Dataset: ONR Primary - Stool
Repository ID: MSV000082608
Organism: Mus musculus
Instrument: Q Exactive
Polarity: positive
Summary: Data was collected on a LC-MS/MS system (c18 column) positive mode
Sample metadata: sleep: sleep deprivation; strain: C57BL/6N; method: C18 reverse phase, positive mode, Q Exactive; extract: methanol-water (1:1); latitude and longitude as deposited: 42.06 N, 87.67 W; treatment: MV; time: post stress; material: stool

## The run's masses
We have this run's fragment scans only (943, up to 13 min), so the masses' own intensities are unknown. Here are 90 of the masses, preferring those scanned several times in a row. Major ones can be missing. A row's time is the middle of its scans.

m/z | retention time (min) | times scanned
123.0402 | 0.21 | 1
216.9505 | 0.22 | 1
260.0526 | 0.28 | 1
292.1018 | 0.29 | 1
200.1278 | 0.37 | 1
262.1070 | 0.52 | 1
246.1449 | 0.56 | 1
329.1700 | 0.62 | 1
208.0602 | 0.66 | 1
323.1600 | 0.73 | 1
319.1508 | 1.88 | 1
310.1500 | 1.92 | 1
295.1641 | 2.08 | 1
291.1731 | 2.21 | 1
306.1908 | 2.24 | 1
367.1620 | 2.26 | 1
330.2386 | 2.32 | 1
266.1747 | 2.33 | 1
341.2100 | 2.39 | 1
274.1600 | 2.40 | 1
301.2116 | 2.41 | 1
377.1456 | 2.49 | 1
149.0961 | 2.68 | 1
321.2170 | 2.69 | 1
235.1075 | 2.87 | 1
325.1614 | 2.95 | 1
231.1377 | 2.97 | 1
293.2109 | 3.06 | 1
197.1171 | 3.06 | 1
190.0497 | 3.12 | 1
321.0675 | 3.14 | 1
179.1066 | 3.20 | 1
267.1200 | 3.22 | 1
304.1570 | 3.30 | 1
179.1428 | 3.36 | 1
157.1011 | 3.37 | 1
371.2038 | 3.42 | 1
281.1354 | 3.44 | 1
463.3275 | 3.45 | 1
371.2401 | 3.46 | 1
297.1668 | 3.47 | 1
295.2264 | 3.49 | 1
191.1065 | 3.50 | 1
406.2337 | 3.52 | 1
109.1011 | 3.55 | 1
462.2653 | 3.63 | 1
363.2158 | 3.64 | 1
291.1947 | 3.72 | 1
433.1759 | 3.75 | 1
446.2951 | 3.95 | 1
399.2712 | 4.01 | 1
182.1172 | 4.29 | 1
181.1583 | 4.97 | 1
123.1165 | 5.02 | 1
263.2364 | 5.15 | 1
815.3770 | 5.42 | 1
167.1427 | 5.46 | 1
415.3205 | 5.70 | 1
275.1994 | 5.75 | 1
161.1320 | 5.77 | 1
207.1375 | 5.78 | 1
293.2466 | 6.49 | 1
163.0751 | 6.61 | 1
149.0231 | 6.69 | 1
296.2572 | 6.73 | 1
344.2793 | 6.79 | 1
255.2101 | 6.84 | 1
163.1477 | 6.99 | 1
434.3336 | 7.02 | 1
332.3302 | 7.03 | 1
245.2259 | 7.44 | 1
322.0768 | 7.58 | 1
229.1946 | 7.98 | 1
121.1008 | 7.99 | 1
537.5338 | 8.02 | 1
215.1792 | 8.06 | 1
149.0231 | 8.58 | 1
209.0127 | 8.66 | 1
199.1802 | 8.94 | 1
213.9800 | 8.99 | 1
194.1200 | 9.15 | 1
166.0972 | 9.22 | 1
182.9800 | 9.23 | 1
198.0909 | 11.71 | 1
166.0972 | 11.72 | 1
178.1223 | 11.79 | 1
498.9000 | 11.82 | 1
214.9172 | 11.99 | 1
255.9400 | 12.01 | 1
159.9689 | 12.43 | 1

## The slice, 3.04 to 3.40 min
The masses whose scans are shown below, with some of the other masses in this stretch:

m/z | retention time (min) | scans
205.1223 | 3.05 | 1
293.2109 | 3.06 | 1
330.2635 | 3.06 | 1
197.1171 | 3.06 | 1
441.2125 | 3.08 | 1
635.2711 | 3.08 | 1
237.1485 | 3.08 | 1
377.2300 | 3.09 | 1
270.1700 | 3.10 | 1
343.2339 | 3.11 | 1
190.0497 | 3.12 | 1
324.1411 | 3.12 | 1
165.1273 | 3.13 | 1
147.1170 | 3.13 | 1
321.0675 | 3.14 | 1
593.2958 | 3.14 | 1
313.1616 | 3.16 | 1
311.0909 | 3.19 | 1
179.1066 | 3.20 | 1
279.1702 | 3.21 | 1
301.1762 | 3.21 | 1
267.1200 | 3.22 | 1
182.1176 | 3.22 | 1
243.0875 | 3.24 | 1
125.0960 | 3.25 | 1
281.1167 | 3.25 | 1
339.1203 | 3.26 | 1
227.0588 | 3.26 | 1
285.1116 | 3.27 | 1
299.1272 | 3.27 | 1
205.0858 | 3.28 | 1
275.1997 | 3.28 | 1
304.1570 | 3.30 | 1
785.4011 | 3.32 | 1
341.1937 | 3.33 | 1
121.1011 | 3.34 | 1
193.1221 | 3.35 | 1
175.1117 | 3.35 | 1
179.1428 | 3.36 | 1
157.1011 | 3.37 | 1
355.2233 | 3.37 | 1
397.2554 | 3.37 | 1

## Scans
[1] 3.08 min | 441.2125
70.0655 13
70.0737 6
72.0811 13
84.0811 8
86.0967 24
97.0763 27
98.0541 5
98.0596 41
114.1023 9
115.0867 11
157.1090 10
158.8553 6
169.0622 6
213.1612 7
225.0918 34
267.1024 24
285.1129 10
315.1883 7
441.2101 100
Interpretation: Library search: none. Formula candidates: C23H29N4O5+ 0.51. If right, neutral C23H28N4O5, [M+H]+. Under C23H29N4O5+: fragments: 285.1129 C17H17O4+, 267.1024 C17H15O3+, 225.0918 C15H13O2+, 157.1090 C6H13N4O+, 115.0867 C5H11N2O+, 114.1023 C5H12N3+, 98.0596 C5H8NO+, 97.0763 C5H9N2+, 86.0967 C5H12N+, 84.0811 C5H10N+, 72.0811 C4H10N+, 70.0655 C4H8N+.

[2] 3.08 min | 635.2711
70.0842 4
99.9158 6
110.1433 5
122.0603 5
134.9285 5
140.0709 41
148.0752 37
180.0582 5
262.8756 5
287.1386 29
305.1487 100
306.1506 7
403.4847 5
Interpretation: Likely formula C31H40N2O12 ([M+H]+, ion C31H41N2O12+). What was isolated is the M+2 isotope of that ion.

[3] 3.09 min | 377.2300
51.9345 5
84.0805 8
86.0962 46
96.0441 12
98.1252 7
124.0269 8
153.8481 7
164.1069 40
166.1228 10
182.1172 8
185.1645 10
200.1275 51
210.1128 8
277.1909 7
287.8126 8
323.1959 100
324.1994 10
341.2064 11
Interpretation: Likely formula C17H32N2O7 ([M+H]+, ion C17H33N2O7+).
Annotated peaks: 84.0805 = C5H10N+ | 86.0962 = C5H12N+ | 96.0441 = C5H6NO+ | 164.1069 = C10H14NO+ | 166.1228 = C10H16NO+ | 182.1172 = C10H16NO2+ | 185.1645 = C10H21N2O+ | 200.1275 = C10H18NO3+ | 277.1909 = C16H25N2O2+ | 323.1959 = C17H27N2O4+ (3 H2O lost) | 341.2064 = C17H29N2O5+ (2 H2O lost)

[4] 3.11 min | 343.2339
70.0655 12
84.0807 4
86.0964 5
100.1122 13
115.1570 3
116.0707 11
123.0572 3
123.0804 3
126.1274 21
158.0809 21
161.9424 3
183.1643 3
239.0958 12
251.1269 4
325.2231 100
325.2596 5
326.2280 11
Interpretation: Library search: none. Formula candidates: C16H31N4O4+ 0.80. If right, neutral C16H30N4O4, [M+H]+. Under C16H31N4O4+: fragments: 325.2231 C16H29N4O3+, 158.0809 C7H12NO3+, 126.1274 C8H16N+, 116.0707 C5H10NO2+, 100.1122 C6H14N+, 86.0964 C5H12N+, 70.0655 C4H8N+. Precursor loses H2O to 325.2231.

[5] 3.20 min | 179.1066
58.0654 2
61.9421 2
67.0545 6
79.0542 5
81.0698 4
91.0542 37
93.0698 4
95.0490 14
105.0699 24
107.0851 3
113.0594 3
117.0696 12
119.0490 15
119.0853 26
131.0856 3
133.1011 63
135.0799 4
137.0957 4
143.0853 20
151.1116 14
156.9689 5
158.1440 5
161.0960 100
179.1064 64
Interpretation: Likely formula C11H14O2 ([M+H]+, ion C11H15O2+).
Annotated peaks: 67.0545 = C5H7+ | 79.0542 = C6H7+ | 91.0542 = C7H7+ (C4H8O2 lost) | 95.0490 = C6H7O+ (C5H8O lost) | 105.0699 = C8H9+ (C3H6O2 lost) | 117.0696 = C9H9+ (C2H6O2 lost) | 119.0490 = C8H7O+ (C3H8O lost) | 119.0853 = C9H11+ (C2H4O2 lost) | 133.1011 = C10H13+ (CH2O2 lost) | 143.0853 = C11H11+ (2 H2O lost) | 151.1116 = C10H15O+ (CO lost) | 161.0960 = C11H13O+ (H2O lost) | 179.1064 = C11H15O2+ precursor

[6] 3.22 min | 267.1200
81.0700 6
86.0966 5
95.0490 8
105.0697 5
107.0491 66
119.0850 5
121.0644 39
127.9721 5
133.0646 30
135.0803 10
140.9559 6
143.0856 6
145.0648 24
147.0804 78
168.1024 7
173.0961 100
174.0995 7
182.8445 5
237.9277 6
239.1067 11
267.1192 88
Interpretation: Composition C12H20NaO5+; not identified further. Another ion of the same compound would help confirm this.
Annotated peaks: 81.0700 = C6H9+ | 95.0490 = C6H7O+ | 105.0697 = C8H9+ | 107.0491 = C7H7O+ | 119.0850 = C9H11+ | 121.0644 = C8H9O+ | 133.0646 = C9H9O+ | 135.0803 = C9H11O+ | 143.0856 = C11H11+ | 145.0648 = C10H9O+ | 147.0804 = C10H11O+ | 173.0961 = C12H13O+ | 267.1192 = C12H20NaO5+ precursor

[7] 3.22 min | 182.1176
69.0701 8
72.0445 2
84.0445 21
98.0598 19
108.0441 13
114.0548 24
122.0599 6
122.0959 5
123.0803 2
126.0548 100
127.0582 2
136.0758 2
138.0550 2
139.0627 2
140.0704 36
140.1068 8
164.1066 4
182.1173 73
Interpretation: Composition C10H16NO2+; not identified further.
Annotated peaks: 69.0701 = C5H9+ | 84.0445 = C4H6NO+ (C6H10O lost) | 98.0598 = C5H8NO+ (C5H8O lost) | 108.0441 = C6H6NO+ (C4H10O lost) | 114.0548 = C5H8NO2+ (C5H8 lost) | 122.0599 = C7H8NO+ (C3H8O lost) | 122.0959 = C8H12N+ (C2H4O2 lost) | 126.0548 = C6H8NO2+ (C4H8 lost) | 140.0704 = C7H10NO2+ (C3H6 lost) | 140.1068 = C8H14NO+ (C2H2O lost) | 164.1066 = C10H14NO+ (H2O lost) | 182.1173 = C10H16NO2+ precursor

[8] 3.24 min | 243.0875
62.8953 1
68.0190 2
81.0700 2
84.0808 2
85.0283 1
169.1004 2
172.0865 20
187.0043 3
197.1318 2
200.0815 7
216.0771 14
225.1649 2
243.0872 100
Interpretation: [M+H]+ of C12H10N4O2: lumichrome, Cc1cc2nc3[nH]c(=O)[nH]c(=O)c3nc2cc1C. Class: Pteridines and derivatives.
Chance of each structure for C12H10N4O2 [M+H]+: 90% lumichrome, Cc1cc2nc3[nH]c(=O)[nH]c(=O)c3nc2cc1C | 10% other
Annotated peaks: 85.0283 = C4H5O2+ | 172.0865 = C10H10N3+ (C2HNO2 lost) | 200.0815 = C11H10N3O+ (HNCO lost) | 216.0771 = C11H10N3O2+ (HCN lost) | 243.0872 = C12H11N4O2+ precursor

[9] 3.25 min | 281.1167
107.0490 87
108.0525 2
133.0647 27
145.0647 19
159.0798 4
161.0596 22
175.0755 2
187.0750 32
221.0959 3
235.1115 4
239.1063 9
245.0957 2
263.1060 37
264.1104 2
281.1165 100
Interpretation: Composition C18H17O3+; not identified further.
Annotated peaks: 107.0490 = C7H7O+ | 133.0647 = C9H9O+ | 145.0647 = C10H9O+ | 159.0798 = C11H11O+ | 161.0596 = C10H9O2+ | 187.0750 = C12H11O2+ (C6H6O lost) | 235.1115 = C17H15O+ (CH2O2 lost) | 239.1063 = C16H15O2+ (C2H2O lost) | 263.1060 = C18H15O2+ (H2O lost) | 281.1165 = C18H17O3+ precursor

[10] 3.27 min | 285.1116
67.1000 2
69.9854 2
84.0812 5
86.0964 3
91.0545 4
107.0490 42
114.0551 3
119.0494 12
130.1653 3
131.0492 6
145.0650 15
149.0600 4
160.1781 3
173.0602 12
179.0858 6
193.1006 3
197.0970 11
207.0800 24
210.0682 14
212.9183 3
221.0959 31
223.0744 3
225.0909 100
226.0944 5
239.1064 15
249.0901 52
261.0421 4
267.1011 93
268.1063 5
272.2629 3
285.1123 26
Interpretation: Composition C17H17O4+; not identified further.
Annotated peaks: 107.0490 = C7H7O+ | 119.0494 = C8H7O+ | 131.0492 = C9H7O+ | 145.0650 = C10H9O+ | 173.0602 = C11H9O2+ | 179.0858 = C14H11+ | 207.0800 = C15H11O+ (C2H6O3 lost) | 210.0682 = C14H10O2+• | 221.0959 = C16H13O+ (CH2O2 + H2O lost) | 225.0909 = C15H13O2+ (C2H4O2 lost) | 239.1064 = C16H15O2+ (CH2O2 lost) | 249.0901 = C17H13O2+ (2 H2O lost) | 267.1011 = C17H15O3+ (H2O lost) | 285.1123 = C17H17O4+ precursor

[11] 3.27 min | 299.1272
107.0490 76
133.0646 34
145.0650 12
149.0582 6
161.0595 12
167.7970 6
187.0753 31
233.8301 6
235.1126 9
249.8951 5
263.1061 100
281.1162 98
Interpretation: [M+H]+ of Enterolactone (C18H18O4); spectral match. O=C1OCC(Cc2cccc(O)c2)C1Cc1cccc(O)c1 No standard was run, so an isomer is possible.
Annotated peaks: 107.0490 = C7H7O+ (piece *Cc1cccc(O)c1) | 133.0646 = C9H9O+ | 145.0650 = C10H9O+ | 161.0595 = C10H9O2+ | 187.0753 = C12H11O2+ | 263.1061 = C18H15O2+ (2 H2O lost) | 281.1162 = C18H17O3+ (H2O lost)

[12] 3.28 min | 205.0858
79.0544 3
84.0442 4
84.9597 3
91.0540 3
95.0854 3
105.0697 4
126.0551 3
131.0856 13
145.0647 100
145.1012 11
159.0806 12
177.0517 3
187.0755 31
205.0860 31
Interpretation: Composition C12H13O3+; not identified further.
Annotated peaks: 131.0856 = C10H11+ (C2H2O3 lost) | 145.0647 = C10H9O+ (C2H4O2 lost) | 159.0806 = C11H11O+ (CH2O2 lost) | 187.0755 = C12H11O2+ (H2O lost) | 205.0860 = C12H13O3+ precursor

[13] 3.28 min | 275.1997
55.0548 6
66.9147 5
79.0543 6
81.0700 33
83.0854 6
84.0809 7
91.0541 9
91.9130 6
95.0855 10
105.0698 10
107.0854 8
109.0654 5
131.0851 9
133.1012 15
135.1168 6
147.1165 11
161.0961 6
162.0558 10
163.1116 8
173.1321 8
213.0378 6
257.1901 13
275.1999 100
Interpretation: Precursor ion composition C18H27O2+; no structure assigned.
Annotated peaks: 55.0548 = C4H7+ | 79.0543 = C6H7+ | 81.0700 = C6H9+ | 83.0854 = C6H11+ | 91.0541 = C7H7+ | 95.0855 = C7H11+ | 105.0698 = C8H9+ | 107.0854 = C8H11+ | 109.0654 = C7H9O+ | 131.0851 = C10H11+ | 133.1012 = C10H13+ | 135.1168 = C10H15+ | 147.1165 = C11H15+ | 161.0961 = C11H13O+ | 163.1116 = C11H15O+ | 173.1321 = C13H17+ | 257.1901 = C18H25O+ (H2O lost) | 275.1999 = C18H27O2+ precursor

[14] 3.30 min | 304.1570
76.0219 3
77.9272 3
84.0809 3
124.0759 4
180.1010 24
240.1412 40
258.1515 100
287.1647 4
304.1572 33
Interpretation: Formula C14H25NO4S ([M+H]+), rings plus double bonds: 3. No structure assigned.
Annotated peaks: 124.0759 = C7H10NO+ | 180.1010 = C10H14NO2+ | 240.1412 = C13H22NOS+ (CH2O2 + H2O lost) | 258.1515 = C13H24NO2S+ (CH2O2 lost) | 304.1572 = C14H26NO4S+ precursor

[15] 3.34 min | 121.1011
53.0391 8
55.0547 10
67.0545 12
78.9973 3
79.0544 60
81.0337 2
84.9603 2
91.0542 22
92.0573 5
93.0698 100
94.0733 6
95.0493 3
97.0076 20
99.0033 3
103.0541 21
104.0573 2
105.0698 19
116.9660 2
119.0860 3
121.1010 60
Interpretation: Composition C9H13+; not identified further.
Annotated peaks: 53.0391 = C4H5+ (C5H8 lost) | 55.0547 = C4H7+ (C5H6 lost) | 67.0545 = C5H7+ (C4H6 lost) | 79.0544 = C6H7+ (C3H6 lost) | 91.0542 = C7H7+ (C2H6 lost) | 93.0698 = C7H9+ (C2H4 lost) | 105.0698 = C8H9+ (CH4 lost) | 121.1010 = C9H13+ precursor

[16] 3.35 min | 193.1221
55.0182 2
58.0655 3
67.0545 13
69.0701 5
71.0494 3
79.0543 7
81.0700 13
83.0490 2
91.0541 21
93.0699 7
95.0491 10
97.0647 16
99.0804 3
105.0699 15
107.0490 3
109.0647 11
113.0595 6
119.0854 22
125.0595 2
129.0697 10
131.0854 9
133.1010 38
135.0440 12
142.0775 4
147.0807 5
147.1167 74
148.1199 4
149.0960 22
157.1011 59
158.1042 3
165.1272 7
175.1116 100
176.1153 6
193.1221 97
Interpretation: Composition C12H17O2+; not identified further.
Annotated peaks: 67.0545 = C5H7+ | 69.0701 = C5H9+ | 79.0543 = C6H7+ | 81.0700 = C6H9+ | 91.0541 = C7H7+ | 93.0699 = C7H9+ | 95.0491 = C6H7O+ (C6H10O lost) | 97.0647 = C6H9O+ (C6H8O lost) | 105.0699 = C8H9+ (C4H8O2 lost) | 109.0647 = C7H9O+ (C5H8O lost) | 113.0595 = C6H9O2+ (C6H8 lost) | 119.0854 = C9H11+ (C3H6O2 lost) | 129.0697 = C10H9+ | 131.0854 = C10H11+ (C2H6O2 lost) | 133.1010 = C10H13+ (C2H4O2 lost) | 135.0440 = C8H7O2+ (C4H10 lost) | 147.0807 = C10H11O+ (C2H6O lost) | 147.1167 = C11H15+ (CH2O2 lost) | 149.0960 = C10H13O+ (C2H4O lost) | 157.1011 = C12H13+ (2 H2O lost) | 165.1272 = C11H17O+ (CO lost) | 175.1116 = C12H15O+ (H2O lost) | 193.1221 = C12H17O2+ precursor

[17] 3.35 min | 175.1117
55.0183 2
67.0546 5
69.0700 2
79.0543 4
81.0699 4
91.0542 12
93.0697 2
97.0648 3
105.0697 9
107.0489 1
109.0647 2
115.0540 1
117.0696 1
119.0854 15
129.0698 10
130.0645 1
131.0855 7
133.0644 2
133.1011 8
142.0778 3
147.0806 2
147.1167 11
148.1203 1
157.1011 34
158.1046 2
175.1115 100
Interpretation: Composition C12H15O+; not identified further.
Annotated peaks: 55.0183 = C3H3O+ | 67.0546 = C5H7+ | 69.0700 = C5H9+ | 79.0543 = C6H7+ (C6H8O lost) | 81.0699 = C6H9+ (C6H6O lost) | 91.0542 = C7H7+ (C5H8O lost) | 93.0697 = C7H9+ (C5H6O lost) | 97.0648 = C6H9O+ (C6H6 lost) | 105.0697 = C8H9+ (C4H6O lost) | 109.0647 = C7H9O+ (C5H6 lost) | 119.0854 = C9H11+ (C3H4O lost) | 129.0698 = C10H9+ (C2H6O lost) | 131.0855 = C10H11+ (C2H4O lost) | 133.0644 = C9H9O+ (C3H6 lost) | 133.1011 = C10H13+ (C2H2O lost) | 147.0806 = C10H11O+ (C2H4 lost) | 147.1167 = C11H15+ (CO lost) | 157.1011 = C12H13+ (H2O lost) | 175.1115 = C12H15O+ precursor

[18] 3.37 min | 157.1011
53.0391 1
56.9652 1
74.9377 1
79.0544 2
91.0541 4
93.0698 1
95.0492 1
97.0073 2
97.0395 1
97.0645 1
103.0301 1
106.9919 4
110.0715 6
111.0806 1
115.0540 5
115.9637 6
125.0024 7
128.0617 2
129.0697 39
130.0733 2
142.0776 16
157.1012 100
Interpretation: Composition C12H13+; not identified further.
Annotated peaks: 79.0544 = C6H7+ (C6H6 lost) | 91.0541 = C7H7+ (C5H6 lost) | 115.0540 = C9H7+ (C3H6 lost) | 129.0697 = C10H9+ (C2H4 lost) | 142.0776 = C11H10+• | 157.1012 = C12H13+ precursor

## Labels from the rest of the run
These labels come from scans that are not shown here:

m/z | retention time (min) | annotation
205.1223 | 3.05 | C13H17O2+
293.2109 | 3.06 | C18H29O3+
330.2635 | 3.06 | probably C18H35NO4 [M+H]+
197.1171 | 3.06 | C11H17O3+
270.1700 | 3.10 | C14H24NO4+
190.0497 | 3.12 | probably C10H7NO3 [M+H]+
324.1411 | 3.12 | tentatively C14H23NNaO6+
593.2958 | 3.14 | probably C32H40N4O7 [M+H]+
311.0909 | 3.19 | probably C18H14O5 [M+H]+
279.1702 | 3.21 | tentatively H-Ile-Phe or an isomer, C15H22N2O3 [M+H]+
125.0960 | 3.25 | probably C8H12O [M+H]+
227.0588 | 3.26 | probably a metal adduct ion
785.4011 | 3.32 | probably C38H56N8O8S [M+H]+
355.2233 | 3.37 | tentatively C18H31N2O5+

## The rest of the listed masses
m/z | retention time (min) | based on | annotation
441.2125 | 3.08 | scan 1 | not assigned
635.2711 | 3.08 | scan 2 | perhaps an isotope peak of C31H41N2O12+
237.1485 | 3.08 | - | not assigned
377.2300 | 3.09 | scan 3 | probably C17H32N2O7 [M+H]+
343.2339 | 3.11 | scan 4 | not assigned
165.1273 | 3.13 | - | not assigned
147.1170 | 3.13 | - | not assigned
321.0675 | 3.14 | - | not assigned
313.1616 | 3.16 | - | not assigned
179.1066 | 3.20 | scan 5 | probably C11H14O2 [M+H]+
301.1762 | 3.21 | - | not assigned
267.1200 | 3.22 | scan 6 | probably C12H20NaO5+
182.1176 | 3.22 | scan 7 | C10H16NO2+
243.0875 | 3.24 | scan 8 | lumichrome, C12H10N4O2 [M+H]+
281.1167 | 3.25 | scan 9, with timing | probably [M+H-H2O]+ of the molecule that gives 299.1272 (putatively Enterolactone)
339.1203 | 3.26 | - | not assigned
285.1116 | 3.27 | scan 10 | C17H17O4+
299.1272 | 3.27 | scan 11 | putatively Enterolactone, C18H18O4 [M+H]+
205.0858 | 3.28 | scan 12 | C12H13O3+
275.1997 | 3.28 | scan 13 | C18H27O2+
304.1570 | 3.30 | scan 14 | probably C14H25NO4S [M+H]+
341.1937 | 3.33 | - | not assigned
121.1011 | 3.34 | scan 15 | C9H13+
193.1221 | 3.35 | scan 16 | C12H17O2+
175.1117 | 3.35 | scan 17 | C12H15O+
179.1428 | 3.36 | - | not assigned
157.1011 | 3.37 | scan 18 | C12H13+
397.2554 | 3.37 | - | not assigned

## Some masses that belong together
- At 3.27 min, 2 masses probably come from one molecule, putatively Enterolactone (C18H18O4): 299.1272 [M+H]+ and 281.1167 [M+H-H2O]+.